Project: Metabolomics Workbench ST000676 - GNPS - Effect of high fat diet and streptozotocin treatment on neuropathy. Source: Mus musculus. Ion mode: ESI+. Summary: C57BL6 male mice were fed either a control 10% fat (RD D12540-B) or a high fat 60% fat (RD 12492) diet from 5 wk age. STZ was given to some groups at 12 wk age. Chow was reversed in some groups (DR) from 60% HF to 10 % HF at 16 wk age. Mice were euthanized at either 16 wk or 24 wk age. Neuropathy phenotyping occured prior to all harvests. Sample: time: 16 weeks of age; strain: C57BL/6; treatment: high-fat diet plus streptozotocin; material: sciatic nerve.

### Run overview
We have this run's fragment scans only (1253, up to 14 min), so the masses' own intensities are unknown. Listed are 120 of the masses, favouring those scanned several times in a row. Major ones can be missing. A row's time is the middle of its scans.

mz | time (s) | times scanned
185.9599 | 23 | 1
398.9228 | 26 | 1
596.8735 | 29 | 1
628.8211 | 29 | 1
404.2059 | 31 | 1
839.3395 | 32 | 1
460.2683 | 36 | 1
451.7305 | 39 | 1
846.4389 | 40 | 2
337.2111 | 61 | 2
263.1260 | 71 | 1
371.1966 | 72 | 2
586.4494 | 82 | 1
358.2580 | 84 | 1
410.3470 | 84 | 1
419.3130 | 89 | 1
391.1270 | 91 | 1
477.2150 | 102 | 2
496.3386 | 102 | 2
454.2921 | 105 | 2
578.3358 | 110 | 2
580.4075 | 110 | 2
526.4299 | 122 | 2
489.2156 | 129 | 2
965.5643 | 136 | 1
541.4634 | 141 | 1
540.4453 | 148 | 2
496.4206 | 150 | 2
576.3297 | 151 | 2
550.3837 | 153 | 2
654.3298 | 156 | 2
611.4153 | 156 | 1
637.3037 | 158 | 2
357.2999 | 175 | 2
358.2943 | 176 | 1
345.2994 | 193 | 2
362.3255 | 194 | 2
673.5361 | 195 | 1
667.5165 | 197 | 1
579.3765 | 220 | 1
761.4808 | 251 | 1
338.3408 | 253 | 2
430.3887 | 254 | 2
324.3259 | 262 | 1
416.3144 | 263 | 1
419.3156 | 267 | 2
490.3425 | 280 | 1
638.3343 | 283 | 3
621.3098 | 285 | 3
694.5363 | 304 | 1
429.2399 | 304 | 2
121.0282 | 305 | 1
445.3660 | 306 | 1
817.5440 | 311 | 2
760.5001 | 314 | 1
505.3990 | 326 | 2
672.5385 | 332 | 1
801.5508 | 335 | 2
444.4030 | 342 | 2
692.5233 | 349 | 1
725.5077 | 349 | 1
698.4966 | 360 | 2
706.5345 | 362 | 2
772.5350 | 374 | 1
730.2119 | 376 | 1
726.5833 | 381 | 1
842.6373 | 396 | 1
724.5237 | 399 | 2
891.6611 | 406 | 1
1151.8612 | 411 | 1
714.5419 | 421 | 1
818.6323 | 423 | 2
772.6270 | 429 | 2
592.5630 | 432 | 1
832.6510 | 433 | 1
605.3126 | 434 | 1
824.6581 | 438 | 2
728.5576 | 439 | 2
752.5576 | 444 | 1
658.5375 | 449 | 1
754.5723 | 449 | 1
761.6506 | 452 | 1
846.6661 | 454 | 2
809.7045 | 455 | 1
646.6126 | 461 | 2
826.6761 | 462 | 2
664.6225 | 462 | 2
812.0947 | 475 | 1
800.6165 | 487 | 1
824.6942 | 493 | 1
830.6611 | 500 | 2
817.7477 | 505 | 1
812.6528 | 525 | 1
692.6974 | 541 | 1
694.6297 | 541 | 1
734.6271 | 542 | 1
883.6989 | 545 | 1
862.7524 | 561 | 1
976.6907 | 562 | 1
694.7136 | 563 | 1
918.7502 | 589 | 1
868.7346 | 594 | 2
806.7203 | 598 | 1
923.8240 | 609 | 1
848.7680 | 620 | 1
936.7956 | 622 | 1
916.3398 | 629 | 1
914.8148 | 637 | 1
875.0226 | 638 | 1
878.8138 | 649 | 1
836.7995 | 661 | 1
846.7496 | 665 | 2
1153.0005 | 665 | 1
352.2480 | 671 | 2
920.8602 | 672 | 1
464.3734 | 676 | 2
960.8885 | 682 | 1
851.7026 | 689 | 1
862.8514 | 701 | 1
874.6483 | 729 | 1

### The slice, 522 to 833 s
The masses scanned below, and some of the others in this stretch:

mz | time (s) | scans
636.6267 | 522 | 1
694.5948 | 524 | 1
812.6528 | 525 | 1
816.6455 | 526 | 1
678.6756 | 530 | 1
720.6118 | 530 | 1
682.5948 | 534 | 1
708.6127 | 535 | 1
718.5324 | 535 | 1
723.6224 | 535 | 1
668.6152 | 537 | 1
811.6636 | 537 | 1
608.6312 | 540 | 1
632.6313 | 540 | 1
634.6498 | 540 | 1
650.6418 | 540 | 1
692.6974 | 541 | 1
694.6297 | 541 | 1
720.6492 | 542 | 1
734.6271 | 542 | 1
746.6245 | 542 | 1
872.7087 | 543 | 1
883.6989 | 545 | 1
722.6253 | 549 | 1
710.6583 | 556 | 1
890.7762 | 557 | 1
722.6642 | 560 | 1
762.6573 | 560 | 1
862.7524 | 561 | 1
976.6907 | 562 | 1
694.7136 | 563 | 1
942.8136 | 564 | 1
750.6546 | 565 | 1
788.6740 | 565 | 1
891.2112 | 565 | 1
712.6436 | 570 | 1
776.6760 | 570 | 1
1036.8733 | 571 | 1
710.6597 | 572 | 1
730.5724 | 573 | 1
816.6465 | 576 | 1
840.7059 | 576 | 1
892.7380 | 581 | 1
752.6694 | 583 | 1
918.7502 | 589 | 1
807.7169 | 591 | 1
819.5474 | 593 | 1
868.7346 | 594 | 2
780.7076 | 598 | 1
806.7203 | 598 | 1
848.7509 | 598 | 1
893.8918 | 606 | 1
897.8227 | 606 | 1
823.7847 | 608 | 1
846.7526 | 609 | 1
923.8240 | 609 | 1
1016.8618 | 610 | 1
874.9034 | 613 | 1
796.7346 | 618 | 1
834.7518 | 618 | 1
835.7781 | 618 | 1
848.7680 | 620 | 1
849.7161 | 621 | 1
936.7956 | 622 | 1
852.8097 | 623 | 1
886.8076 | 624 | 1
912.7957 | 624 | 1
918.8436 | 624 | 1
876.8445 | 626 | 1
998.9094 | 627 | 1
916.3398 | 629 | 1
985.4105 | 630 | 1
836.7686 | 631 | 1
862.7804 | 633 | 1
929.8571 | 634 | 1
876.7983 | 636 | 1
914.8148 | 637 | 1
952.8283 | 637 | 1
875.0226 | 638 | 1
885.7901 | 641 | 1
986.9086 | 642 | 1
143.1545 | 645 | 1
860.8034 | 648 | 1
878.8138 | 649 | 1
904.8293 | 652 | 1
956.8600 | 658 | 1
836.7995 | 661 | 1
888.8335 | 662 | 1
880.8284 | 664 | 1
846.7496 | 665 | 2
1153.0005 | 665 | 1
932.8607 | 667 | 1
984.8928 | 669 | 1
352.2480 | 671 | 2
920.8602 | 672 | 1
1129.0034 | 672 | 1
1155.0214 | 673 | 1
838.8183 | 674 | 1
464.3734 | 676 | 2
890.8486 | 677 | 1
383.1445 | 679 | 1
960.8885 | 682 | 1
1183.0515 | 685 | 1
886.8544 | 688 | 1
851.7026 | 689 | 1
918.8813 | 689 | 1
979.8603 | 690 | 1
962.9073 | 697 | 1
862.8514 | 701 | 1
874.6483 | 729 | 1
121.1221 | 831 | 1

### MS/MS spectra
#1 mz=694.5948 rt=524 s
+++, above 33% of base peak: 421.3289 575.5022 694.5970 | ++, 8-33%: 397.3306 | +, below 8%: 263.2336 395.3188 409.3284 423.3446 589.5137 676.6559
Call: Likely formula C42H76O6 ([M+NH4]+, ion C42H80NO6+). Confidence 0.97. Class: Glycerolipids.
Peaks: 694.5970 = C42H80NO6+ precursor | 575.5022 = C37H67O4+ (loss of C5H13NO2) | 423.3446 = C26H47O4+ | 421.3289 = C26H45O4+ | 409.3284 = C25H45O4+ | 397.3306 = C24H45O4+

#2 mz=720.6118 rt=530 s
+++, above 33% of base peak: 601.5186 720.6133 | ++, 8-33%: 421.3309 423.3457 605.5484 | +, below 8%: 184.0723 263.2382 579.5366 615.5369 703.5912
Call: Likely formula C44H78O6 ([M+NH4]+, ion C44H82NO6+). Confidence 0.99. Class: Glycerolipids.
Peaks: 720.6133 = C44H82NO6+ precursor | 605.5484 = C39H73O4+ (loss of C5H9NO2) | 601.5186 = C39H69O4+ (loss of C5H13NO2) | 423.3457 = C26H47O4+ | 421.3309 = C26H45O4+ | 263.2382 = C18H31O+

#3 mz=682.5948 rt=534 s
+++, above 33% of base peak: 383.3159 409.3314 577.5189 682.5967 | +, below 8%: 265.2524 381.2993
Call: Likely formula C41H76O6 ([M+NH4]+, ion C41H80NO6+). Confidence 0.99. Class: Glycerolipids.
Peaks: 682.5967 = C41H80NO6+ precursor | 577.5189 = C37H69O4+ (loss of C4H11NO2) | 409.3314 = C25H45O4+ | 383.3159 = C23H43O4+

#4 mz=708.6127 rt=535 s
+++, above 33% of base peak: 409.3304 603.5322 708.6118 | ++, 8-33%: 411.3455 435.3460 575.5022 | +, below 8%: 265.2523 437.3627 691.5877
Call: triacylglycerol; TG 40:2; C43H78O6; [M+NH4]+.
Peaks: 708.6118 = C43H82NO6+ precursor | 691.5877 = C43H79O6+ (loss of NH3) | 603.5322 = C39H71O4+ (loss of C4H11NO2) | 575.5022 = C37H67O4+ (loss of C6H15NO2) | 435.3460 = C27H47O4+ | 411.3455 = C25H47O4+ | 409.3304 = C25H45O4+

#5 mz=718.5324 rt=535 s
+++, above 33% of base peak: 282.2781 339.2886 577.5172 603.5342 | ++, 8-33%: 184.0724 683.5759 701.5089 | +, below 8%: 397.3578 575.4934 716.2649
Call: Ion formula C39H77NO8P+; adduct and structure open. Confidence 0.97. Class: Glycerophospholipids.
Peaks: 701.5089 = C39H74O8P+ (loss of NH3) | 577.5172 = C37H69O4+ (loss of C2H8NO4P) | 339.2886 = C21H39O3+ | 282.2781 = C18H36NO+ | 184.0724 = C5H15NO4P+

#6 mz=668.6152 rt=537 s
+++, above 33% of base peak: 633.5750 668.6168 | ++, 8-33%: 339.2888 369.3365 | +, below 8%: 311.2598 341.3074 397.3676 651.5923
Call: Fragments are those of a diacylglycerol. Mass fits DG 18:1_20:0, C41H78O5, as [M+NH4]+. Double-bond positions are not determined.
Peaks: 668.6168 = C41H82NO5+ precursor | 651.5923 = C41H79O5+ (loss of NH3) | 397.3676 = C25H49O3+ | 369.3365 = C23H45O3+ | 339.2888 = C21H39O3+

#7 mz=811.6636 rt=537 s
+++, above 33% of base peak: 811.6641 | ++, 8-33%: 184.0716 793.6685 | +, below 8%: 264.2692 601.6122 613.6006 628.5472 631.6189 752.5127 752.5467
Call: Lipid: SM 42:3;O2 (C47H91N2O6P, [M+H]+).
Peaks: 811.6641 = C47H92N2O6P+ precursor | 631.6189 = C46H79+ | 264.2692 = C18H34N+

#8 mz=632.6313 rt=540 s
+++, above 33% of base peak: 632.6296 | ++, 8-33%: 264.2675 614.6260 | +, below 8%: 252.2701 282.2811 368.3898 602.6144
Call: Ion formula C42H82NO2+; adduct and structure open. Confidence 1.00. Class: Sphingolipids.
Peaks: 632.6296 = C42H82NO2+ precursor | 614.6260 = C42H80NO+ (loss of H2O) | 368.3898 = C24H50NO+ | 264.2675 = C18H34N+

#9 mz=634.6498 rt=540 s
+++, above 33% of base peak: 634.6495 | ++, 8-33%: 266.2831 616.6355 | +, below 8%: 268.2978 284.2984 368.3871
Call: Ion formula C42H84NO2+; adduct and structure open. Confidence 1.00.
Peaks: 634.6495 = C42H84NO2+ precursor | 616.6355 = C42H82NO+ (loss of H2O) | 368.3871 = C24H50NO+ | 266.2831 = C18H36N+

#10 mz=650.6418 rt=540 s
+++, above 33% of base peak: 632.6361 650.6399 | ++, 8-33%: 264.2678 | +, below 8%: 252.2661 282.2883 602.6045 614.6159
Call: Likely formula C42H83NO3 ([M+H]+, ion C42H84NO3+). Confidence 0.98. Class: Sphingolipids.
Peaks: 650.6399 = C42H84NO3+ precursor | 632.6361 = C42H82NO2+ (loss of H2O) | 264.2678 = C18H34N+

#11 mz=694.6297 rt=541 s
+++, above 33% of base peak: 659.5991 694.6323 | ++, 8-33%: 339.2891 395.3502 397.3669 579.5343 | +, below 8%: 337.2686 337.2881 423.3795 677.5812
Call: Lipid: DG 40:2 (C43H80O5, [M+NH4]+). Only the total of carbons and double bonds is known.
Peaks: 694.6323 = C43H84NO5+ precursor | 659.5991 = C43H79O4+ (loss of H2O + NH3) | 579.5343 = C37H71O4+ (loss of C6H13NO) | 397.3669 = C25H49O3+ | 395.3502 = C25H47O3+ | 339.2891 = C21H39O3+

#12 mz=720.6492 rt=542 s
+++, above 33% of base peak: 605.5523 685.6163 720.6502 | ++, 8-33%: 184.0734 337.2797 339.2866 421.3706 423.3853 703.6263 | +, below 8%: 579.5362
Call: Level 4: C45H86NO5+.
Peaks: 720.6502 = C45H86NO5+ precursor | 703.6263 = C45H83O5+ (loss of NH3) | 579.5362 = C37H71O4+ (loss of C8H15NO)

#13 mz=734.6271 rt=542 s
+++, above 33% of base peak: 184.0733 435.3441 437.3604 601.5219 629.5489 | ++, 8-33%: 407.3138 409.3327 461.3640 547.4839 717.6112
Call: Level 4: C45H84NO6+.
Peaks: 629.5489 = C41H73O4+ (loss of C4H11NO2) | 461.3640 = C29H49O4+ | 437.3604 = C27H49O4+ | 435.3441 = C27H47O4+ | 409.3327 = C25H45O4+ | 407.3138 = C25H43O4+

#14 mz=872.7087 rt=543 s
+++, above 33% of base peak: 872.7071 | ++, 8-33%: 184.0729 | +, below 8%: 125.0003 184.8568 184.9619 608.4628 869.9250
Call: Level 3: PC 42:1 | C50H98NO8P | [M+H]+.
Peaks: 872.7071 = C50H99NO8P+ precursor | 608.4628 = C32H67NO7P+ | 184.0729 = C5H15NO4P+ | 125.0003 = C2H6O4P+

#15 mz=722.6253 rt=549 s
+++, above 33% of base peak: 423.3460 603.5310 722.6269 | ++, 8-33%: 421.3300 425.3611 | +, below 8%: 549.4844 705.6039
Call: Likely formula C44H80O6 ([M+NH4]+, ion C44H84NO6+). Confidence 0.99. Class: Glycerolipids.
Peaks: 722.6269 = C44H84NO6+ precursor | 603.5310 = C39H71O4+ (loss of C5H13NO2) | 425.3611 = C26H49O4+ | 423.3460 = C26H47O4+ | 421.3300 = C26H45O4+

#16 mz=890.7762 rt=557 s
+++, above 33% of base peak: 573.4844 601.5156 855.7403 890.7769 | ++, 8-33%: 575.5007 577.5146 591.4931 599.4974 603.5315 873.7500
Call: Likely formula C55H100O7 ([M+NH4]+, ion C55H104NO7+). Confidence 0.98. Class: Glycerolipids.
Peaks: 890.7769 = C55H104NO7+ precursor | 873.7500 = C55H101O7+ (loss of NH3) | 855.7403 = C55H99O6+ (loss of H2O + NH3) | 603.5315 = C39H71O4+ | 601.5156 = C39H69O4+ | 575.5007 = C37H67O4+ | 573.4844 = C37H65O4+

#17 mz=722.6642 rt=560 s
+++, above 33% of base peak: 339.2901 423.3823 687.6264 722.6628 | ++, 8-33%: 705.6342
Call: Fragments are those of a diacylglycerol. Mass fits DG 18:1_24:1, C45H84O5, as [M+NH4]+.
Peaks: 722.6628 = C45H88NO5+ precursor | 705.6342 = C45H85O5+ (loss of NH3) | 687.6264 = C45H83O4+ (loss of H2O + NH3) | 423.3823 = C27H51O3+ | 339.2901 = C21H39O3+

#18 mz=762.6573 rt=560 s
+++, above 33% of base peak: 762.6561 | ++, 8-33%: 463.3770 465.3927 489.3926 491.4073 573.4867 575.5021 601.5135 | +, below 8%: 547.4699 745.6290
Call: Lipid: TG 44:3 (C47H84O6, [M+NH4]+).
Peaks: 762.6561 = C47H88NO6+ precursor | 745.6290 = C47H85O6+ (loss of NH3) | 575.5021 = C37H67O4+ (loss of C10H21NO2) | 573.4867 = C37H65O4+ (loss of C10H23NO2) | 547.4699 = C35H63O4+ | 491.4073 = C31H55O4+ | 489.3926 = C31H53O4+ | 465.3927 = C29H53O4+ | 463.3770 = C29H51O4+

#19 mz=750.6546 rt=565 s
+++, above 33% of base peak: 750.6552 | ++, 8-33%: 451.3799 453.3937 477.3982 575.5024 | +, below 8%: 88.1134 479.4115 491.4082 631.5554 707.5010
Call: Ion formula C46H88NO6+; adduct and structure open. Confidence 1.00. Class: Glycerolipids.
Peaks: 750.6552 = C46H88NO6+ precursor | 631.5554 = C40H73NO4+• | 575.5024 = C37H67O4+ (loss of C9H21NO2) | 491.4082 = C31H55O4+ | 479.4115 = C30H55O4+ | 453.3937 = C28H53O4+ | 451.3799 = C28H51O4+

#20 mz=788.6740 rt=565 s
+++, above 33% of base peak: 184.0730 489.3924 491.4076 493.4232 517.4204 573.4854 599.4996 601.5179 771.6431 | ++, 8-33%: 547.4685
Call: triacylglycerol; TG 46:4; C49H86O6; [M+NH4]+.
Peaks: 601.5179 = C39H69O4+ (loss of C10H21NO2) | 599.4996 = C39H67O4+ (loss of C10H23NO2) | 573.4854 = C37H65O4+ | 547.4685 = C35H63O4+ | 493.4232 = C31H57O4+ | 491.4076 = C31H55O4+ | 489.3924 = C31H53O4+

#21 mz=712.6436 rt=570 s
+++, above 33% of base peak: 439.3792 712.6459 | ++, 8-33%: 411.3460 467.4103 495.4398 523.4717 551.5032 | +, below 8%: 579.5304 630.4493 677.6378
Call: Level 3: TG 40:0 | C43H82O6 | [M+NH4]+.
Peaks: 712.6459 = C43H86NO6+ precursor | 579.5304 = C37H71O4+ (loss of C6H15NO2) | 551.5032 = C35H67O4+ (loss of C8H19NO2) | 523.4717 = C33H63O4+ (loss of C10H23NO2) | 495.4398 = C31H59O4+ | 467.4103 = C29H55O4+ | 439.3792 = C27H51O4+ | 411.3460 = C25H47O4+

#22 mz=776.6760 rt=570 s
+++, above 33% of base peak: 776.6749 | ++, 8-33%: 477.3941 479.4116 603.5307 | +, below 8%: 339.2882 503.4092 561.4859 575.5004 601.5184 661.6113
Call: [M+NH4]+ of TG 45:3, C48H86O6 (rule-based lipid annotation).
Peaks: 776.6749 = C48H90NO6+ precursor | 661.6113 = C43H81O4+ (loss of C5H9NO2) | 603.5307 = C39H71O4+ (loss of C9H19NO2) | 601.5184 = C39H69O4+ (loss of C9H21NO2) | 575.5004 = C37H67O4+ | 561.4859 = C36H65O4+ | 503.4092 = C32H55O4+ | 479.4116 = C30H55O4+ | 477.3941 = C30H53O4+ | 339.2882 = C21H39O3+

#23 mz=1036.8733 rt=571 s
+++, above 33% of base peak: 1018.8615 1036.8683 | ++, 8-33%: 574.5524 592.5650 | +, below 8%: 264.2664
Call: Likely formula C62H117NO10 ([M+H]+, ion C62H118NO10+). Confidence 0.98. Class: Sphingolipids.
Peaks: 1036.8683 = C62H118NO10+ precursor | 1018.8615 = C62H116NO9+ (loss of H2O) | 592.5650 = C38H74NO3+ | 574.5524 = C38H72NO2+

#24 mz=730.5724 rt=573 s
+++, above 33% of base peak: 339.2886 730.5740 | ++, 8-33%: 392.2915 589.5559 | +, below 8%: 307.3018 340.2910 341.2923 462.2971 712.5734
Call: Likely formula C41H80NO7P ([M+H]+, ion C41H81NO7P+). Confidence 1.00. Class: Glycerophospholipids.
Peaks: 730.5740 = C41H81NO7P+ precursor | 589.5559 = C39H73O3+ (loss of C2H8NO4P) | 462.2971 = C23H45NO6P+ | 392.2915 = C20H43NO4P+ | 339.2886 = C21H39O3+

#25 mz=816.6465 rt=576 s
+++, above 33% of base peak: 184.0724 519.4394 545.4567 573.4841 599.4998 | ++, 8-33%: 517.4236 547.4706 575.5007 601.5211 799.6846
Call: PC 38:1, C46H90NO8P, [M+H]+; phosphatidylcholine by its class-specific fragments.
Peaks: 575.5007 = C37H67O4+ | 547.4706 = C35H63O4+ | 519.4394 = C33H59O4+ | 184.0724 = C5H15NO4P+

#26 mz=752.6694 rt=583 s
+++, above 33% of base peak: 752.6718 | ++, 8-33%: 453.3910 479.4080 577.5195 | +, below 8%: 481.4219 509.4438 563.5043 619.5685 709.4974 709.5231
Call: Not annotated.

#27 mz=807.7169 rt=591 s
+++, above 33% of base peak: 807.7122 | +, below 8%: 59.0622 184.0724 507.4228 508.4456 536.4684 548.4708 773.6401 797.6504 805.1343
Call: Ion formula C49H95N2O6+; adduct and structure open. This ion alone may not settle the call.

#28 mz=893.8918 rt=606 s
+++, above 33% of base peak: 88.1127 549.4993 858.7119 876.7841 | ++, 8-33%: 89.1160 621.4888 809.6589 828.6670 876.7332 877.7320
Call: By mass alone: 88.1127 C5H14N+.

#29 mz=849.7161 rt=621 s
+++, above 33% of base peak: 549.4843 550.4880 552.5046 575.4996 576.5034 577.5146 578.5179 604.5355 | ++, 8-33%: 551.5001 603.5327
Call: Tentative composition C52H97O8+. Some main peaks are unassigned, so the spectrum may be mixed.

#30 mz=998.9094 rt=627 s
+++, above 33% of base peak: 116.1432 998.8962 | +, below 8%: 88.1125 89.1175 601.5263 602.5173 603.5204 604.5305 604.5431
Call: By mass alone: 116.1432 C7H18N+, 88.1125 C5H14N+.

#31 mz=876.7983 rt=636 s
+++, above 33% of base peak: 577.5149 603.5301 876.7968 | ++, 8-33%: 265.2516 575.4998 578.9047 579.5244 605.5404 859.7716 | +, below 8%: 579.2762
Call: Ion formula C55H106NO6+; adduct and structure open. Confidence 0.99. Class: Glycerolipids.
Peaks: 876.7968 = C55H106NO6+ precursor | 859.7716 = C55H103O6+ (loss of NH3) | 605.5404 = C38H71NO4+• | 577.5149 = C37H69O4+ | 575.4998 = C37H67O4+ | 265.2516 = C18H33O+

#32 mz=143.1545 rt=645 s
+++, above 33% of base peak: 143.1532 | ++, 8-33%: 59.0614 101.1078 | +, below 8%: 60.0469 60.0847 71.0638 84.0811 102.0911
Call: Likely formula C8H18N2 ([M+H]+, ion C8H19N2+).

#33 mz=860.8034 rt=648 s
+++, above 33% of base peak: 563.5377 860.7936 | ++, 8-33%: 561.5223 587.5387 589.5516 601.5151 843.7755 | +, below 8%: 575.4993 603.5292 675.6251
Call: Level 3: C55H102O5 | [M+NH4]+ | TG O-52:3 or isomer. Sum composition; the individual chains are not resolved. Class: ether triacylglycerol.
Peaks: 587.5387 = C39H71O3+ | 575.4993 = C37H67O4+ | 563.5377 = C37H71O3+ | 561.5223 = C37H69O3+

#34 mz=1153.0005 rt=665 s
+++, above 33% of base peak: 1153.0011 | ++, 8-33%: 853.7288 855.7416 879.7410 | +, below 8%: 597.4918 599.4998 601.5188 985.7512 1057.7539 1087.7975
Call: Likely formula C73H130O8 ([M+NH4]+, ion C73H134NO8+). Confidence 0.95. Class: Glycerolipids.
Peaks: 1153.0011 = C73H134NO8+ precursor | 879.7410 = C57H99O6+ | 855.7416 = C55H99O6+ | 853.7288 = C55H97O6+

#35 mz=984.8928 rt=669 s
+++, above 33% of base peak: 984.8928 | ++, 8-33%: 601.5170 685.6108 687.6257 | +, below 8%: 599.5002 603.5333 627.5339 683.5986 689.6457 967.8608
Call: Ion formula C63H118NO6+; adduct and structure open. Confidence 1.00. Class: Glycerolipids.
Peaks: 984.8928 = C63H118NO6+ precursor | 689.6457 = C45H85O4+ | 687.6257 = C45H83O4+ | 685.6108 = C45H81O4+ | 683.5986 = C45H79O4+ | 627.5339 = C41H71O4+ | 603.5333 = C39H71O4+ | 601.5170 = C39H69O4+ | 599.5002 = C39H67O4+

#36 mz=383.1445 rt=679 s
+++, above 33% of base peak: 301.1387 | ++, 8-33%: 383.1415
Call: Candidate ion formulas, none certain: C17H23N2O8+, score 0.20.

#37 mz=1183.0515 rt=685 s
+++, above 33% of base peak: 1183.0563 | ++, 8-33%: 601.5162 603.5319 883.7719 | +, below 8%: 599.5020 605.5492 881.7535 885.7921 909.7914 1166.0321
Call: Likely formula C75H136O8 ([M+NH4]+, ion C75H140NO8+). Confidence 0.94. Class: Glycerolipids.
Peaks: 1183.0563 = C75H140NO8+ precursor | 1166.0321 = C75H137O8+ (loss of NH3) | 909.7914 = C59H105O6+ | 885.7921 = C57H105O6+ | 883.7719 = C57H103O6+ | 881.7535 = C57H101O6+

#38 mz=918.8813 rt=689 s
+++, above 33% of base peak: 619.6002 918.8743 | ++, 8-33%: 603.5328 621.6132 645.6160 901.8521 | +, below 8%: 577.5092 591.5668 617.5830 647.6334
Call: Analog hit: TG 56:2 | [M+NH4]+ | delta -13.9793 | +H2 -O. Ion C59H116NO5+, neutral C59H112O5. Most simply a carbonyl reduced to CH2, position undetermined. The link is tentative.
Peaks: 918.8743 = C59H116NO5+ precursor | 645.6160 = C43H81O3+ | 619.6002 = C41H79O3+ | 617.5830 = C41H77O3+ | 591.5668 = C39H75O3+

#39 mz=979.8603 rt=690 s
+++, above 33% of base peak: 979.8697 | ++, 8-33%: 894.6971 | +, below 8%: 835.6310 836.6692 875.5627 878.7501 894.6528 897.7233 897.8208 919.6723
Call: Tentative composition C62H116NaO6+. This ion alone may not settle the call.

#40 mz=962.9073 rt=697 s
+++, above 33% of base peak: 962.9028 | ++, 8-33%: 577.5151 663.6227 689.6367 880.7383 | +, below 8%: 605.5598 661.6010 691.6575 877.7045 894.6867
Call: Formula only (level 4): ion C61H120NO6+; adduct uncertain.
Peaks: 962.9028 = C61H120NO6+ precursor | 691.6575 = C45H87O4+ | 661.6010 = C42H79NO4+• | 577.5151 = C37H69O4+

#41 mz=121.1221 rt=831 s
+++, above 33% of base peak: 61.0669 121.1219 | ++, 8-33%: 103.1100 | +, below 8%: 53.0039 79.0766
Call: Tentative composition C6H17O2+. Some main peaks are unassigned, so the spectrum may be mixed.

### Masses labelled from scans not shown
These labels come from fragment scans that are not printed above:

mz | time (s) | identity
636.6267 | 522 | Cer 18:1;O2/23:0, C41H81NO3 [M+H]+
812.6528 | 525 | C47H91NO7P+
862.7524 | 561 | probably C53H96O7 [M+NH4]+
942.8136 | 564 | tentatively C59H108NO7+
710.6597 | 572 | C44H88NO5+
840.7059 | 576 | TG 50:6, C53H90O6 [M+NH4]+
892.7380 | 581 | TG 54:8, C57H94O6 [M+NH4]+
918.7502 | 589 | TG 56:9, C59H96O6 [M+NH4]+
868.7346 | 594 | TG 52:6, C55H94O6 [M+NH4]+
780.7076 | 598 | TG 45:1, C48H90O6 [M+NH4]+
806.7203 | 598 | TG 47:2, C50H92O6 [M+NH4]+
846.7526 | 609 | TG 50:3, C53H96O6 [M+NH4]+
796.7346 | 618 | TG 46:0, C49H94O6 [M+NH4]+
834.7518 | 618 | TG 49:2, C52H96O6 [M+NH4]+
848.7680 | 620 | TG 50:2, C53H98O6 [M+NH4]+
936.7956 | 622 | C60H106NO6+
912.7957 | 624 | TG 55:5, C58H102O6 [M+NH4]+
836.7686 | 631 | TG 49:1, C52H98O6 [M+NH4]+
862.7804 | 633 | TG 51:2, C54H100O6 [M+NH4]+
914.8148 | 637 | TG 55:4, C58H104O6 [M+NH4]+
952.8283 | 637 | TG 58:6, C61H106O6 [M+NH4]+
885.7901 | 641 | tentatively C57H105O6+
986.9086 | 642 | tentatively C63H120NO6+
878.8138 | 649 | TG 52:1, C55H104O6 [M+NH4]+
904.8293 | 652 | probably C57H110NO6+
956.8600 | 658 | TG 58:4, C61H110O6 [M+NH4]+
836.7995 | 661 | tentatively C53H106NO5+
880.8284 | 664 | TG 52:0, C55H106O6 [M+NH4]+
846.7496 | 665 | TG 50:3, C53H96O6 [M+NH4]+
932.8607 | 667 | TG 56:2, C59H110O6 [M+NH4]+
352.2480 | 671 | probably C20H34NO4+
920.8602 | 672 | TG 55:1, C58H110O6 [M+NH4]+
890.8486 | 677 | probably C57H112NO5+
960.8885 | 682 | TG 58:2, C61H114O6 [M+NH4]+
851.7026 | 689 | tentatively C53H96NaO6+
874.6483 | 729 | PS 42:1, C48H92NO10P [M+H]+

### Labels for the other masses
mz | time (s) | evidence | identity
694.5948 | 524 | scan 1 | probably C42H76O6 [M+NH4]+
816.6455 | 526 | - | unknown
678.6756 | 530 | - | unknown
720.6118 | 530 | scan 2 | probably C44H78O6 [M+NH4]+
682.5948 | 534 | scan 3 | probably C41H76O6 [M+NH4]+
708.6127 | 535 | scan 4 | TG 40:2, C43H78O6 [M+NH4]+
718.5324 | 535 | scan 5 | C39H77NO8P+
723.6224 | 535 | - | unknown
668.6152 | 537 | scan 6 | DG 18:1_20:0, C41H78O5 [M+NH4]+
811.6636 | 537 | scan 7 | SM 42:3;O2, C47H91N2O6P [M+H]+
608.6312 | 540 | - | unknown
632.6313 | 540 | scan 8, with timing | probably [M+H-H2O]+ of the molecule that gives 650.6418 (C42H83NO3)
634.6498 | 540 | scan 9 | C42H84NO2+
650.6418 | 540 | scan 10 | probably C42H83NO3 [M+H]+
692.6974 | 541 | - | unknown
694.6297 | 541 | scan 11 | DG 40:2, C43H80O5 [M+NH4]+
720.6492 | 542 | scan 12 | C45H86NO5+
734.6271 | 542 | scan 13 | C45H84NO6+
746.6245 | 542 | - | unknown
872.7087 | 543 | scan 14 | PC 42:1, C50H98NO8P [M+H]+
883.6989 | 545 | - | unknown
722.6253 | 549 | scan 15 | probably C44H80O6 [M+NH4]+
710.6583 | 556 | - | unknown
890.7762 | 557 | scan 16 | probably C55H100O7 [M+NH4]+
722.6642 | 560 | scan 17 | DG 18:1_24:1, C45H84O5 [M+NH4]+
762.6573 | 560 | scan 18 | TG 44:3, C47H84O6 [M+NH4]+
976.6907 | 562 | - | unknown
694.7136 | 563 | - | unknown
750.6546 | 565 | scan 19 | C46H88NO6+
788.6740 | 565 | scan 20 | TG 46:4, C49H86O6 [M+NH4]+
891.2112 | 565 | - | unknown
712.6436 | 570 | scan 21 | TG 40:0, C43H82O6 [M+NH4]+
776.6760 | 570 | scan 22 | TG 45:3, C48H86O6 [M+NH4]+
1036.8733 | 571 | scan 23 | probably C62H117NO10 [M+H]+
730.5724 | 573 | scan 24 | probably C41H80NO7P [M+H]+
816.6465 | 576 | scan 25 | PC 38:1, C46H90NO8P [M+H]+
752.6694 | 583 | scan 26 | unknown
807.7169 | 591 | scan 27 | probably C49H95N2O6+
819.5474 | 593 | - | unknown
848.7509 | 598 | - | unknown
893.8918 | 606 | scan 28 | unknown
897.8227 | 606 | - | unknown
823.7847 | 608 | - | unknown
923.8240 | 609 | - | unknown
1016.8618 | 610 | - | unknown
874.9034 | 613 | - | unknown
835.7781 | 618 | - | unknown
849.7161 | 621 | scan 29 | tentatively C52H97O8+ (the spectrum may be mixed)
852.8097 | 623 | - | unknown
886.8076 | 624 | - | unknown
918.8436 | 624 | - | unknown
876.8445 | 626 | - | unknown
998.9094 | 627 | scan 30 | unknown
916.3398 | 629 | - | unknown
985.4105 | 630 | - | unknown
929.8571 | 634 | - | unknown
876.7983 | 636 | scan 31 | C55H106NO6+
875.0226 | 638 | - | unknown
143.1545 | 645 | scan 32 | probably C8H18N2 [M+H]+
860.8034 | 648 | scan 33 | tentatively TG O-52:3 or an isomer, C55H102O5 [M+NH4]+
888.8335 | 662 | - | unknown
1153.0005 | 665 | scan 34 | probably C73H130O8 [M+NH4]+
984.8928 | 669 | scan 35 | C63H118NO6+
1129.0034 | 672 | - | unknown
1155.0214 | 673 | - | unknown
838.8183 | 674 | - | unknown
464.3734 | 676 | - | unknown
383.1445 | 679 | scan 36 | unknown
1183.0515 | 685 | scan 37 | probably C75H136O8 [M+NH4]+
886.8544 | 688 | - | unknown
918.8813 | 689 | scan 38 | probably C59H112O5 [M+NH4]+
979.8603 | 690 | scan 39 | tentatively C62H116NaO6+
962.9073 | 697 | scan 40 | C61H120NO6+
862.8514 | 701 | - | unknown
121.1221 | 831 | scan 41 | tentatively C6H17O2+ (the spectrum may be mixed)

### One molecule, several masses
- At 540 s, 2 masses probably come from one molecule, C42H83NO3: 650.6418 [M+H]+ and 632.6313 [M+H-H2O]+.